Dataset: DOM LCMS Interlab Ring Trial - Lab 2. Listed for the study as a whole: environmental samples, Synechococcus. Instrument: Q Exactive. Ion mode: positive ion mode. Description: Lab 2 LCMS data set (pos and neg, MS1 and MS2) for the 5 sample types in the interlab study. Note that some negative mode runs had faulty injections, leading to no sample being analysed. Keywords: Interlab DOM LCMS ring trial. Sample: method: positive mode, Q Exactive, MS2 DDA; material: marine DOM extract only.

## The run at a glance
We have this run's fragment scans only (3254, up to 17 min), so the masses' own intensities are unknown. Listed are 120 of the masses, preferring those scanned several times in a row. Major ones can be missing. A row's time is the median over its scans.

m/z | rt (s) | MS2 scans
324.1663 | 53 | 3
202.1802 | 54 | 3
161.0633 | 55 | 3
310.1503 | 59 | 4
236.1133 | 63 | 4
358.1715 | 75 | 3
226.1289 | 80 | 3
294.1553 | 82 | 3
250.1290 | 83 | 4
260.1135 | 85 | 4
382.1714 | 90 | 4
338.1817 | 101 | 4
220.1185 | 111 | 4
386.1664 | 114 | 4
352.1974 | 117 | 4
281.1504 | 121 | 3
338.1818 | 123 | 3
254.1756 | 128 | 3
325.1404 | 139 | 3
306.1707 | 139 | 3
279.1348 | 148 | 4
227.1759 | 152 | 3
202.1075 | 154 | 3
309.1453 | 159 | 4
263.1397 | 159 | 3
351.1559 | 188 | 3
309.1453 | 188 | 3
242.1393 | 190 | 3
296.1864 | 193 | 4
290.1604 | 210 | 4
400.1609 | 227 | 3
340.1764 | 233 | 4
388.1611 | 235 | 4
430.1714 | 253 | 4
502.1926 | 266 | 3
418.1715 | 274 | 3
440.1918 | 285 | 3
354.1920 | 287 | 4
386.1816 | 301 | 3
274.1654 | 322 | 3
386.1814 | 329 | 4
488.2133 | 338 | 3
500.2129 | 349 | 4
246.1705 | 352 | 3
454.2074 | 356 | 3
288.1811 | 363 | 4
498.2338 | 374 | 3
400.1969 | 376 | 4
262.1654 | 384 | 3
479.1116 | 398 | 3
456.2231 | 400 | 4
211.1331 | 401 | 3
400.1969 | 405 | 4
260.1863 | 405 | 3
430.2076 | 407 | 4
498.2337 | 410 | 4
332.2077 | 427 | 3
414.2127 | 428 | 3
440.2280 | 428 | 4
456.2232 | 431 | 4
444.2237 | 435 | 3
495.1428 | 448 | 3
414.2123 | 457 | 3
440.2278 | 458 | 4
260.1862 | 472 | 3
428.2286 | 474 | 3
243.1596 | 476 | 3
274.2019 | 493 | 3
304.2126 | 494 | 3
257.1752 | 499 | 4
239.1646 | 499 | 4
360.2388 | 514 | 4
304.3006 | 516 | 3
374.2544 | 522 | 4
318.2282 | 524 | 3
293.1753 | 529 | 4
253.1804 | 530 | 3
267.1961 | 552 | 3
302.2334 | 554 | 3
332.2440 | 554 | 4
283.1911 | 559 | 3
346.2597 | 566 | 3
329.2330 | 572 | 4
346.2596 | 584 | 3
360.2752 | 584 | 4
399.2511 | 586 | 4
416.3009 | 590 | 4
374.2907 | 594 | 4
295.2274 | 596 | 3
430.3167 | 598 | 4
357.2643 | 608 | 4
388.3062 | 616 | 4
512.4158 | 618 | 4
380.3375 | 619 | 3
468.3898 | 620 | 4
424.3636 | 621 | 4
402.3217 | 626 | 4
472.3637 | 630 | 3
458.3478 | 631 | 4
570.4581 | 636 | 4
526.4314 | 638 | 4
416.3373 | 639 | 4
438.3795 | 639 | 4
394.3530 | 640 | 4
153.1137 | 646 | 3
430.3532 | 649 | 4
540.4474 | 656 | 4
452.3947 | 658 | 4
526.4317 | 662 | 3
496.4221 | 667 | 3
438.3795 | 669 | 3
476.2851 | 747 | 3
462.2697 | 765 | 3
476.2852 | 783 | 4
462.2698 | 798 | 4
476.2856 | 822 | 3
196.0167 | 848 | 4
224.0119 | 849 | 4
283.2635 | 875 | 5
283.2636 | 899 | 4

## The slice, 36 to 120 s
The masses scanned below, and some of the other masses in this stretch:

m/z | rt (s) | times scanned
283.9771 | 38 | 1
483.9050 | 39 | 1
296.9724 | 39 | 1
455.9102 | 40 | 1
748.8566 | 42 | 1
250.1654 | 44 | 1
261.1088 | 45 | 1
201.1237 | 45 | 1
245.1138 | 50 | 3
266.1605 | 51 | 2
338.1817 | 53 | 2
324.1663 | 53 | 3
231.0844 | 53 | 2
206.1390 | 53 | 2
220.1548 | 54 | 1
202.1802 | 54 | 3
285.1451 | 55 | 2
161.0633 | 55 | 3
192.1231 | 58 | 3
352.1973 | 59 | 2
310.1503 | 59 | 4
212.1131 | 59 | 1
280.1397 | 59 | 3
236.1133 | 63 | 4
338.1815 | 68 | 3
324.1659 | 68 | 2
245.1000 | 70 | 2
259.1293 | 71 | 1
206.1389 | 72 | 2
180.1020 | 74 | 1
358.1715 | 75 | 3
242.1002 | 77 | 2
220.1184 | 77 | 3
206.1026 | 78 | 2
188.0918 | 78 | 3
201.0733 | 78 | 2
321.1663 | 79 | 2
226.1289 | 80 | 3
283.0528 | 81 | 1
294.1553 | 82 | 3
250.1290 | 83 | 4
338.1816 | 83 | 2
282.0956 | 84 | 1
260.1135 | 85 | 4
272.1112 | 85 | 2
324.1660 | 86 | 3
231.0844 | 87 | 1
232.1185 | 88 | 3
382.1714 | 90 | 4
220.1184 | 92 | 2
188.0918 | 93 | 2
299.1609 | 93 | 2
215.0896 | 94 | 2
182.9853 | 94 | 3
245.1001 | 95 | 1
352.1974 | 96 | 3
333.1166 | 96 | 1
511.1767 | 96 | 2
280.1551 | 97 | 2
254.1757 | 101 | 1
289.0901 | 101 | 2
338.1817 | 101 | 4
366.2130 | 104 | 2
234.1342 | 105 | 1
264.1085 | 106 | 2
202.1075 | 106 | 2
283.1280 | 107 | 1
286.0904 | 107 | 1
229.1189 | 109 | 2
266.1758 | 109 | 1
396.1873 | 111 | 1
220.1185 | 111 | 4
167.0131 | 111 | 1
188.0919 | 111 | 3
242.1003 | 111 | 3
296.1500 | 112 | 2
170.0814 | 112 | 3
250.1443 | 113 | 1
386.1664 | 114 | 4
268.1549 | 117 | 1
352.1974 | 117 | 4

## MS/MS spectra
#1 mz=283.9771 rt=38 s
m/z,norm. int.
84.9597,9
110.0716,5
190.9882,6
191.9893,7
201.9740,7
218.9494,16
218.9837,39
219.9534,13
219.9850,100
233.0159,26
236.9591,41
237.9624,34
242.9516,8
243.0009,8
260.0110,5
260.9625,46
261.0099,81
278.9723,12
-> Likely inorganic or metal-containing ion.

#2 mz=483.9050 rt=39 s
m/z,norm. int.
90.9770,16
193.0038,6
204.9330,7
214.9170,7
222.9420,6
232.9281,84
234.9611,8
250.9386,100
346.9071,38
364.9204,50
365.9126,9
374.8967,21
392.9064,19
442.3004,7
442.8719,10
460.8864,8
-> Likely inorganic or metal-containing ion.

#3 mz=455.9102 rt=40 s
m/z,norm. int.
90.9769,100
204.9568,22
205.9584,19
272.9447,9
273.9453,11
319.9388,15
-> Likely inorganic or metal-containing ion.

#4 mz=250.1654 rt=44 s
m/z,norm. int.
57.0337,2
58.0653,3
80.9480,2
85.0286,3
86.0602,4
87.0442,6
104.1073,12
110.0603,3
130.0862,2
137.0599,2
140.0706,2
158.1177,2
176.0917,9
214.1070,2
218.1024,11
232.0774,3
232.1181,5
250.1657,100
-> Best ion formula, uncertain: C11H24NO5+.
Assigned peaks:
  57.0337 = C3H5O+
  58.0653 = C3H8N+
  85.0286 = C4H5O2+
  86.0602 = C4H8NO+
  87.0442 = C4H7O2+
  104.1073 = C5H14NO+
  110.0603 = C6H8NO+
  130.0862 = C6H12NO2+
  137.0599 = C8H9O2+
  158.1177 = C8H16NO2+ loss of C3H8O3
  176.0917 = C7H14NO4+ loss of C4H10O
  250.1657 = C11H24NO5+ precursor
Candidates for C11H24NO5 [M]+, with the chance of each:
  CC1OC(OCC[N+](C)(C)C)C(O)C(O)C1O (in silico) (0.13)
  other (0.87)

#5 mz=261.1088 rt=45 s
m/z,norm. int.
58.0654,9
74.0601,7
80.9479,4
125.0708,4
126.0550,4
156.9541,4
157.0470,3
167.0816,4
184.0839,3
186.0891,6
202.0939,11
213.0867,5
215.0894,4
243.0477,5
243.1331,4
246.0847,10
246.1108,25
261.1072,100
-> C10H17N2O6+; most likely C10H16N2O6 as [M+H]+. No structure assigned.

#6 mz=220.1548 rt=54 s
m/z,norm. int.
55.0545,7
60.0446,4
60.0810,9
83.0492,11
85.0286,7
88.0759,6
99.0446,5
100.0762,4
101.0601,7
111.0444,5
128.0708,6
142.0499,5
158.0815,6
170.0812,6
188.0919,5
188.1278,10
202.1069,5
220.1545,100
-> Best ion formula, uncertain: C10H22NO4+.
Assigned peaks:
  55.0545 = C4H7+
  60.0446 = C2H6NO+
  60.0810 = C3H10N+
  83.0492 = C5H7O+
  85.0286 = C4H5O2+
  88.0759 = C4H10NO+
  99.0446 = C5H7O2+
  100.0762 = C5H10NO+
  101.0601 = C5H9O2+
  111.0444 = C6H7O2+
  158.0815 = C7H12NO3+
  188.1278 = C9H18NO3+ loss of CH4O
  220.1545 = C10H22NO4+ precursor

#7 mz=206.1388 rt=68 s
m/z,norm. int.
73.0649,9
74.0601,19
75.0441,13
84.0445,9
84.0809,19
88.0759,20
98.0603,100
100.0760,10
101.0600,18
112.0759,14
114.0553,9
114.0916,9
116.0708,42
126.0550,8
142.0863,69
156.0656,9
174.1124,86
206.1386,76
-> Composition C9H20NO4+; not identified further.
Assigned peaks:
  73.0649 = C4H9O+
  74.0601 = C3H8NO+
  75.0441 = C3H7O2+
  84.0445 = C4H6NO+
  84.0809 = C5H10N+
  88.0759 = C4H10NO+
  98.0603 = C5H8NO+
  100.0760 = C5H10NO+
  101.0600 = C5H9O2+
  112.0759 = C6H10NO+
  114.0916 = C6H12NO+ loss of C3H8O3
  116.0708 = C5H10NO2+ loss of C4H10O2
  126.0550 = C6H8NO2+
  142.0863 = C7H12NO2+
  174.1124 = C8H16NO3+ loss of CH4O
  206.1386 = C9H20NO4+ precursor

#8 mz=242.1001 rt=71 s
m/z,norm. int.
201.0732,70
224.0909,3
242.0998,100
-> C9H17NNaO5+; most likely C9H17NO5 as [M+Na]+. No structure assigned. Class: Organooxygen compounds. This ion alone may not settle the call.
Assigned peaks:
  201.0732 = C7H14NaO5+ loss of C2H3N
  242.0998 = C9H17NNaO5+ precursor

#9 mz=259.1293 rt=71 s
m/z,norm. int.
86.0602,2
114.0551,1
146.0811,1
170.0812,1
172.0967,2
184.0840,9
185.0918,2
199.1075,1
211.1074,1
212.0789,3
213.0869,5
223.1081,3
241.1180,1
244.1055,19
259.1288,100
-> C11H19N2O5+; most likely C11H18N2O5 as [M+H]+. No structure assigned.
Assigned peaks:
  86.0602 = C4H8NO+
  114.0551 = C5H8NO2+
  146.0811 = C6H12NO3+
  170.0812 = C8H12NO3+ loss of C3H7NO2
  172.0967 = C8H14NO3+ loss of C3H5NO2
  184.0840 = C8H12N2O3+•
  185.0918 = C8H13N2O3+ loss of C3H6O2
  199.1075 = C9H15N2O3+ loss of C2H4O2
  211.1074 = C10H15N2O3+ loss of CH4O2
  212.0789 = C9H12N2O4+•
  213.0869 = C9H13N2O4+ loss of C2H6O
  223.1081 = C11H15N2O3+ loss of 2 H2O
  241.1180 = C11H17N2O4+ loss of H2O
  244.1055 = C10H16N2O5+•
  259.1288 = C11H19N2O5+ precursor
Candidates for C11H18N2O5 [M+H]+, with the chance of each:
  aplysiapalythine C, CN=C1CC(O)(CO)CC(NCC(=O)O)=C1OC (0.29)
  COC1=C(NC=C(O)CO)CC(O)(CO)CC1=N (in silico) (0.06)
  other (0.65)

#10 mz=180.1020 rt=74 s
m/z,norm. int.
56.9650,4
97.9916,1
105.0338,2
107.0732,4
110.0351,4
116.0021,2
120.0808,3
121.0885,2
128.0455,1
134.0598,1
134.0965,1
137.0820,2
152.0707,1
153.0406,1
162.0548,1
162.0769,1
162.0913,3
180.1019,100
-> Composition C10H14NO2+; not identified further.
Assigned peaks:
  105.0338 = C7H5O+ loss of C3H9NO
  107.0732 = C7H9N+•
  120.0808 = C8H10N+ loss of C2H4O2
  121.0885 = C8H11N+•
  134.0598 = C8H8NO+ loss of C2H6O
  134.0965 = C9H12N+ loss of CH2O2
  152.0707 = C8H10NO2+ loss of C2H4
  162.0913 = C10H12NO+ loss of H2O
  180.1019 = C10H14NO2+ precursor

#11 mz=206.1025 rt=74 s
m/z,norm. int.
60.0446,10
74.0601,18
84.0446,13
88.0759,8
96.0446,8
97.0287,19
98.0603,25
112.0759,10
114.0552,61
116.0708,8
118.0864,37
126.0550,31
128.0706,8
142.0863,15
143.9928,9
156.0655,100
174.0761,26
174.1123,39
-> Composition C8H16NO5+; not identified further.
Assigned peaks:
  60.0446 = C2H6NO+
  74.0601 = C3H8NO+
  84.0446 = C4H6NO+
  88.0759 = C4H10NO+
  96.0446 = C5H6NO+
  97.0287 = C5H5O2+
  98.0603 = C5H8NO+
  112.0759 = C6H10NO+ loss of C2H6O4
  114.0552 = C5H8NO2+ loss of C3H8O3
  116.0708 = C5H10NO2+ loss of C3H6O3
  118.0864 = C5H12NO2+ loss of C3H4O3
  126.0550 = C6H8NO2+
  128.0706 = C6H10NO2+ loss of C2H6O3
  142.0863 = C7H12NO2+ loss of CH2O2 + H2O
  156.0655 = C7H10NO3+
  174.0761 = C7H12NO4+ loss of CH4O

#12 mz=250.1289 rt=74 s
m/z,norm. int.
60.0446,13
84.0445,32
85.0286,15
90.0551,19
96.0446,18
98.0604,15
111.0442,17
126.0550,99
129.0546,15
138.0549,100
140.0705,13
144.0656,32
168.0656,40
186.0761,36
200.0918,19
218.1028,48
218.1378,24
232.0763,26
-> C10H20NO6+; most likely C10H19NO6 as [M+H]+. No structure assigned. Class: Organooxygen compounds.
Assigned peaks:
  60.0446 = C2H6NO+
  84.0445 = C4H6NO+
  85.0286 = C4H5O2+
  90.0551 = C3H8NO2+
  96.0446 = C5H6NO+
  98.0604 = C5H8NO+
  111.0442 = C6H7O2+
  126.0550 = C6H8NO2+
  129.0546 = C6H9O3+
  138.0549 = C7H8NO2+
  140.0705 = C7H10NO2+
  144.0656 = C6H10NO3+
  168.0656 = C8H10NO3+
  186.0761 = C8H12NO4+
  200.0918 = C9H14NO4+
  218.1028 = C9H16NO5+ loss of CH4O

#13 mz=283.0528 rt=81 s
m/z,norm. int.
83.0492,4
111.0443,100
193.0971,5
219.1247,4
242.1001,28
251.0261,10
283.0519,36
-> Unassigned.

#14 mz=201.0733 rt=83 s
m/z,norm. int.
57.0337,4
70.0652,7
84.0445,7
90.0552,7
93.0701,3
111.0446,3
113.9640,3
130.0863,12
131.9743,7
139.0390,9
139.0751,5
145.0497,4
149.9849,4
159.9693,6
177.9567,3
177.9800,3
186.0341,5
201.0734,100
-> Low-mass fragments fit 90.0552 C3H8NO2+, 84.0445 C4H6NO+, 70.0652 C4H8N+, 57.0337 C3H5O+.

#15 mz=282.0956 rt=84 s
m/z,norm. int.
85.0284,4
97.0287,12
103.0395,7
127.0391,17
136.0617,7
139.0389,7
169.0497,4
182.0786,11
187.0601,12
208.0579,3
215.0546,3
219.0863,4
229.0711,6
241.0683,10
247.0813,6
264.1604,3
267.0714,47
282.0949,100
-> C11H17NNaO6+; most likely C11H17NO6 as [M+Na]+. No structure assigned. Class: Carboxylic acids and derivatives. This ion alone may not settle the call.
Assigned peaks:
  85.0284 = C4H5O2+
  97.0287 = C5H5O2+
  103.0395 = C4H7O3+
  127.0391 = C6H7O3+
  139.0389 = C7H7O3+
  169.0497 = C8H9O4+
  182.0786 = C7H13NNaO3+
  187.0601 = C8H11O5+ loss of C3H6NNaO
  208.0579 = C8H11NNaO4+ loss of C3H6O2
  215.0546 = C9H11O6+ loss of C2H6NNa
  219.0863 = C9H15O6+ loss of C2H2NNa
  229.0711 = C10H13O6+ loss of CH4NNa
  241.0683 = C9H14NaO6+ loss of C2H3N
  267.0714 = C10H14NNaO6+•
  282.0949 = C11H17NNaO6+ precursor

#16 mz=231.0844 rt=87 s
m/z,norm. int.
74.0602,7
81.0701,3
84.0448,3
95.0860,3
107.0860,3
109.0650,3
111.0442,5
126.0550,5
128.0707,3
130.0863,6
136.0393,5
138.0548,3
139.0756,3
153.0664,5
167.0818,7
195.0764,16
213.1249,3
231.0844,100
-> Low-mass fragments fit 167.0818 C8H11N2O2+, 153.0664 C7H9N2O2+, 128.0707 C6H10NO2+, 126.0550 C6H8NO2+, 107.0860 C8H11+, 84.0448 C4H6NO+, 81.0701 C6H9+, 74.0602 C3H8NO+.

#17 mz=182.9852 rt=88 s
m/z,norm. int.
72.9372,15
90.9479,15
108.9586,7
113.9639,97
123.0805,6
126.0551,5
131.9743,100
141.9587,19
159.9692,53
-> Likely inorganic or metal-containing ion.

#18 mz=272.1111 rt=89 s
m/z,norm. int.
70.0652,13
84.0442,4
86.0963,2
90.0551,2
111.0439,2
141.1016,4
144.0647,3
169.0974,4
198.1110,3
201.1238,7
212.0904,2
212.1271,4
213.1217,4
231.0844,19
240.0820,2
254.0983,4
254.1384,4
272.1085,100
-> This mass peaks at the same time as that of scan 12, and together they fit one molecule, C10H19NO6, as [M+H]+ there and [M+Na]+ here. Without that clue: Precursor loses C2H4O2 to 212.0904, C2H2O3 to 198.1110. Low-mass fragments fit 169.0974 C8H13N2O2+, 90.0551 C3H8NO2+, 86.0963 C5H12N+, 84.0442 C4H6NO+, 70.0652 C4H8N+.

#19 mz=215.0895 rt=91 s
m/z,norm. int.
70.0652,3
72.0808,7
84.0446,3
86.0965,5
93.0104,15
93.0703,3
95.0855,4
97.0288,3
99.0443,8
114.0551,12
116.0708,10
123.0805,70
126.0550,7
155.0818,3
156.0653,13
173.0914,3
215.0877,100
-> Low-mass fragments fit 95.0855 C7H11+, 72.0808 C4H10N+.

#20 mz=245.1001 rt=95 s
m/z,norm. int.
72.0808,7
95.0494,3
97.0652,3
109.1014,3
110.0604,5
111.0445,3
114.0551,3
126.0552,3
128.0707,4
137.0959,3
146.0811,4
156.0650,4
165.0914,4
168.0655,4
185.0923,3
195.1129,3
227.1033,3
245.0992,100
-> Best ion formula, uncertain: C9H18NaO6+. This ion alone may not settle the call.

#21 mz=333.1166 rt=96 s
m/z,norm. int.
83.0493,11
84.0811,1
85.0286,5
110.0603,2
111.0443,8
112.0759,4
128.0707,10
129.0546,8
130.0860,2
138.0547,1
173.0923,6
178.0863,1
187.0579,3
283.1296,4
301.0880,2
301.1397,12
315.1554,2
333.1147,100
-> Best ion formula, uncertain: C12H22NaO9+.

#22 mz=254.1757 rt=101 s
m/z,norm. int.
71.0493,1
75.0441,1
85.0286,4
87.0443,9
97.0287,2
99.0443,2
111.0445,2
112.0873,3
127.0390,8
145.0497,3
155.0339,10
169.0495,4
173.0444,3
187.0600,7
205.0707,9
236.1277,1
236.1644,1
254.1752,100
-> Precursor loses H2O to 236.1644. Low-mass fragments fit 127.0390 C6H7O3+, 111.0445 C6H7O2+, 99.0443 C5H7O2+, 97.0287 C5H5O2+, 87.0443 C4H7O2+, 85.0286 C4H5O2+, 75.0441 C3H7O2+, 71.0493 C4H7O+.

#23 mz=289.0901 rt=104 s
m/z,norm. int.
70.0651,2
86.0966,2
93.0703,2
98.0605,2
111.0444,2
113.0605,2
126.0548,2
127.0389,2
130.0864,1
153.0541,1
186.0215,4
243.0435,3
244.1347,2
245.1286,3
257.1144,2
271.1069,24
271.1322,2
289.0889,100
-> Composition C10H18NaO8+; not identified further. This ion alone may not settle the call.

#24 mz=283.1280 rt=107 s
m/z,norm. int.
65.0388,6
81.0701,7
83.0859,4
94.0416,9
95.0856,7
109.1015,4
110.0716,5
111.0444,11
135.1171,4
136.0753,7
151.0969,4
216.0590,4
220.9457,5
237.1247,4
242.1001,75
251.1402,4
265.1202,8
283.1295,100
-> Low-mass fragments fit 111.0444 C6H7O2+, 109.1015 C8H13+, 95.0856 C7H11+, 83.0859 C6H11+, 81.0701 C6H9+, 65.0388 C5H5+.

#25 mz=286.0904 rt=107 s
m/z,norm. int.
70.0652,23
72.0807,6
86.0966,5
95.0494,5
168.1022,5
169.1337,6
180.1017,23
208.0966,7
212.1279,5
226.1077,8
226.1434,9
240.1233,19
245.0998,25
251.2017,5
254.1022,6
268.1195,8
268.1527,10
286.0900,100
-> Composition C10H17NNaO7+; not identified further. This ion alone may not settle the call.

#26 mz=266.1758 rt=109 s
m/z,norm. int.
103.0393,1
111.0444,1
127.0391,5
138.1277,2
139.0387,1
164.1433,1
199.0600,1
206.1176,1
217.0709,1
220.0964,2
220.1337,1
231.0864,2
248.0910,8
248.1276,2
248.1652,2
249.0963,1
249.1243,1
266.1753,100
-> Best ion formula, uncertain: C15H24NO3+.

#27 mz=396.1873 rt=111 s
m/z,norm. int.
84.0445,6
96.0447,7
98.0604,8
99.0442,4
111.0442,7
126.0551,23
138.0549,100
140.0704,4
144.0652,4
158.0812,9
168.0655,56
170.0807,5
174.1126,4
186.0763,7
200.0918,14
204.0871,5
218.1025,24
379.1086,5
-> Tentatively COC1OC(C)C(OC2OC(CO)C(O)C(OC)C2NC(C)=O)C(O)C1O or a related isomer (C16H29NO10, [M+H]+). Class: Organooxygen compounds.
Assigned peaks:
  84.0445 = C4H6NO+
  96.0447 = C5H6NO+
  98.0604 = C5H8NO+
  99.0442 = C5H7O2+
  111.0442 = C6H7O2+
  126.0551 = C6H8NO2+
  138.0549 = C7H8NO2+
  140.0704 = C7H10NO2+
  144.0652 = C6H10NO3+
  158.0812 = C7H12NO3+
  168.0655 = C8H10NO3+
  170.0807 = C8H12NO3+
  174.1126 = C8H16NO3+
  186.0763 = C8H12NO4+
  200.0918 = C9H14NO4+
  204.0871 = C8H14NO5+
  218.1025 = C9H16NO5+

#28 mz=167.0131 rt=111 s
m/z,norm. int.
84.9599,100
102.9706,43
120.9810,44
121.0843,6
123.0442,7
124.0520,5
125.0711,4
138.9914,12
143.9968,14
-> Likely inorganic or metal-containing ion. A better scan would help confirm this.

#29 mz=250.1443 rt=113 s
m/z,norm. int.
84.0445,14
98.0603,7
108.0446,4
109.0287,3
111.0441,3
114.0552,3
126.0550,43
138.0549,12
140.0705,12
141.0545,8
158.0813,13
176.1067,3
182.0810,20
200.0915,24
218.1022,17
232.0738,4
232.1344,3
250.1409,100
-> Precursor loses C5H8 to 182.0810. Low-mass fragments fit 158.0813 C7H12NO3+, 126.0550 C6H8NO2+, 114.0552 C5H8NO2+, 111.0441 C6H7O2+, 109.0287 C6H5O2+, 108.0446 C6H6NO+, 98.0603 C5H8NO+, 84.0445 C4H6NO+.

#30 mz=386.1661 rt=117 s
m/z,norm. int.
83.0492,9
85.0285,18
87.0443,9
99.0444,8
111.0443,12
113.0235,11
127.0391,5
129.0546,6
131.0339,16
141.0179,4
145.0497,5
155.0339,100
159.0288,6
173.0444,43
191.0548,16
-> C14H28NO11+; most likely C14H24O11 as [M+NH4]+. No structure assigned. Class: Organooxygen compounds.
Assigned peaks:
  83.0492 = C5H7O+
  85.0285 = C4H5O2+
  87.0443 = C4H7O2+
  99.0444 = C5H7O2+
  111.0443 = C6H7O2+
  113.0235 = C5H5O3+
  127.0391 = C6H7O3+
  129.0546 = C6H9O3+
  131.0339 = C5H7O4+
  141.0179 = C6H5O4+
  145.0497 = C6H9O4+
  155.0339 = C7H7O4+
  159.0288 = C6H7O5+
  173.0444 = C7H9O5+
  191.0548 = C7H11O6+

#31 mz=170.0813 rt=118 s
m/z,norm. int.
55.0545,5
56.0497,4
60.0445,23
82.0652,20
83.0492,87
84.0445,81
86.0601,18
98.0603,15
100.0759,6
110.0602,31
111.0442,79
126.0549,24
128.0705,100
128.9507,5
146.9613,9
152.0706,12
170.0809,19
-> Composition C8H12NO3+; not identified further.
Assigned peaks:
  55.0545 = C4H7+
  56.0497 = C3H6N+
  60.0445 = C2H6NO+
  82.0652 = C5H8N+ loss of C3H4O3
  83.0492 = C5H7O+ loss of C3H5NO2
  84.0445 = C4H6NO+ loss of C4H6O2
  86.0601 = C4H8NO+ loss of C4H4O2
  98.0603 = C5H8NO+ loss of C3H4O2
  100.0759 = C5H10NO+ loss of C3H2O2
  110.0602 = C6H8NO+ loss of C2H4O2
  111.0442 = C6H7O2+ loss of C2H5NO
  126.0549 = C6H8NO2+ loss of C2H4O
  128.0705 = C6H10NO2+ loss of C2H2O
  152.0706 = C8H10NO2+ loss of H2O
  170.0809 = C8H12NO3+ precursor

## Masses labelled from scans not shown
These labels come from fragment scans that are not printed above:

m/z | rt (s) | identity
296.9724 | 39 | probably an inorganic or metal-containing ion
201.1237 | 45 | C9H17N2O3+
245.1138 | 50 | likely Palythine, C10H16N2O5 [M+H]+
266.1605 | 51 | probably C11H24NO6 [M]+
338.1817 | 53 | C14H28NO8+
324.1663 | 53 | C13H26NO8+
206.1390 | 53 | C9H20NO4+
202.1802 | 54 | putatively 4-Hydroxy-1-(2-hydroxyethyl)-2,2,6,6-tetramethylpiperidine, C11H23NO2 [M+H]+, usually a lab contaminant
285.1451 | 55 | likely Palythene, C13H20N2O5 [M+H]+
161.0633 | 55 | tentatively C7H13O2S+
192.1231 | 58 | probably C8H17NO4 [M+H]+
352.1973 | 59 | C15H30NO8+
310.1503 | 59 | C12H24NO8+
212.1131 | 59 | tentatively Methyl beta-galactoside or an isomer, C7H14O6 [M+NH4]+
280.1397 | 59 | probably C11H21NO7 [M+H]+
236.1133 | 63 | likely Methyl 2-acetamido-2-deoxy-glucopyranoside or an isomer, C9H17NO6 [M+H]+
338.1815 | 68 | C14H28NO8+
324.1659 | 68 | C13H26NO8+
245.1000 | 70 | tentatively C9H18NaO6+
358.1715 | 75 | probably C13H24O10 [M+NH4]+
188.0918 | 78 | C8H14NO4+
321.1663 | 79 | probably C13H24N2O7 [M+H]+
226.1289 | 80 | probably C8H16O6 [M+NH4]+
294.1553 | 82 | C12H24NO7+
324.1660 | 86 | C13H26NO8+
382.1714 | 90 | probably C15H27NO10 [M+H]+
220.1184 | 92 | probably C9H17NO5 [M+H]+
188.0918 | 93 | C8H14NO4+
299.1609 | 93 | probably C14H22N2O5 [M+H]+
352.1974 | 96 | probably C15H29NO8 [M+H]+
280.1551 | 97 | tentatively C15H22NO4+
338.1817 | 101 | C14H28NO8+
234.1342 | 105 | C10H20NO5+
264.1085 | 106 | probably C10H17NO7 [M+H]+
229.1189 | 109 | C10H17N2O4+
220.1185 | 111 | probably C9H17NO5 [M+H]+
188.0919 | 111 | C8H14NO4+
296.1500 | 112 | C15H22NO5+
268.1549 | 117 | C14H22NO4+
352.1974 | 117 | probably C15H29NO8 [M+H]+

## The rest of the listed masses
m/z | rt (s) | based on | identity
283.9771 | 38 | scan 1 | probably an inorganic or metal-containing ion
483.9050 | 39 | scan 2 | probably an inorganic or metal-containing ion
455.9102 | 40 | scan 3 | probably an inorganic or metal-containing ion
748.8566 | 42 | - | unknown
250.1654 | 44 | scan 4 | tentatively C11H24NO5+
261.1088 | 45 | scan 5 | probably C10H16N2O6 [M+H]+
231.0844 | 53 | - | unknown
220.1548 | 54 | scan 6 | tentatively C10H22NO4+
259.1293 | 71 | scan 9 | probably C11H18N2O5 [M+H]+
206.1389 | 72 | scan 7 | C9H20NO4+
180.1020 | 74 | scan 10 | C10H14NO2+
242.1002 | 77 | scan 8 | probably C9H17NO5 [M+Na]+
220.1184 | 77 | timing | probably [M+H]+ of the molecule that gives 242.1002 (C9H17NO5)
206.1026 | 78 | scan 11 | C8H16NO5+
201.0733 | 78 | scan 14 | unknown
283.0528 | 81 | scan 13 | unknown
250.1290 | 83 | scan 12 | probably C10H19NO6 [M+H]+
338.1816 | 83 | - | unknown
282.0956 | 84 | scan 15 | probably C11H17NO6 [M+Na]+
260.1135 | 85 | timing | probably [M+H]+ of the molecule that gives 282.0956 (C11H17NO6)
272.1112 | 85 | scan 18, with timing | probably [M+Na]+ of the molecule that gives 250.1290 (C10H19NO6)
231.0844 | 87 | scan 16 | unknown
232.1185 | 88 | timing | probably [M+H-H2O]+ of the molecule that gives 250.1290 (C10H19NO6)
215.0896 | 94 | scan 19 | unknown
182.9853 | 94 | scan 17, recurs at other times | probably an inorganic or metal-containing ion (perhaps background, or a peak's tail)
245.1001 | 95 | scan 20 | tentatively C9H18NaO6+
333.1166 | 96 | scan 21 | tentatively C12H22NaO9+
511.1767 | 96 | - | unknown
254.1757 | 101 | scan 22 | unknown
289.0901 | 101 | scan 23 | probably C10H18NaO8+
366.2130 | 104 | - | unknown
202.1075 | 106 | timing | probably [M+H-H2O]+ of the molecule that gives 220.1185 (C9H17NO5)
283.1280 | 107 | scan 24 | unknown
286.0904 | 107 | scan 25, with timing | probably [M+Na]+ of the molecule that gives 264.1085 (C10H17NO7)
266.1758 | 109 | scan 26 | tentatively C15H24NO3+
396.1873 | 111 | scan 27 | tentatively COC1OC(C)C(OC2OC(CO)C(O)C(OC)C2NC(C)=O)C(O)C1O or an isomer, C16H29NO10 [M+H]+
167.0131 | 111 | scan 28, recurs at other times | probably an inorganic or metal-containing ion (perhaps background, or a peak's tail)
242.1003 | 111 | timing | probably [M+Na]+ of the molecule that gives 220.1185 (C9H17NO5)
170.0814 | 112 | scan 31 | C8H12NO3+
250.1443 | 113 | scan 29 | unknown
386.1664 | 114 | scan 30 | probably C14H24O11 [M+NH4]+

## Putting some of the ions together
- At 77 s, 2 masses probably come from one molecule, C9H17NO5: 242.1002 [M+Na]+ and 220.1184 [M+H]+.
- At 83 s, 3 masses probably come from one molecule, C10H19NO6: 250.1290 [M+H]+, 272.1112 [M+Na]+ and 232.1185 [M+H-H2O]+.
- At 84 s, 2 masses probably come from one molecule, C11H17NO6: 282.0956 [M+Na]+ and 260.1135 [M+H]+.
- At 106 s, 2 masses probably come from one molecule, C10H17NO7: 264.1085 [M+H]+ and 286.0904 [M+Na]+.
- At 111 s, 3 masses probably come from one molecule, C9H17NO5: 220.1185 [M+H]+, 242.1003 [M+Na]+ and 202.1075 [M+H-H2O]+.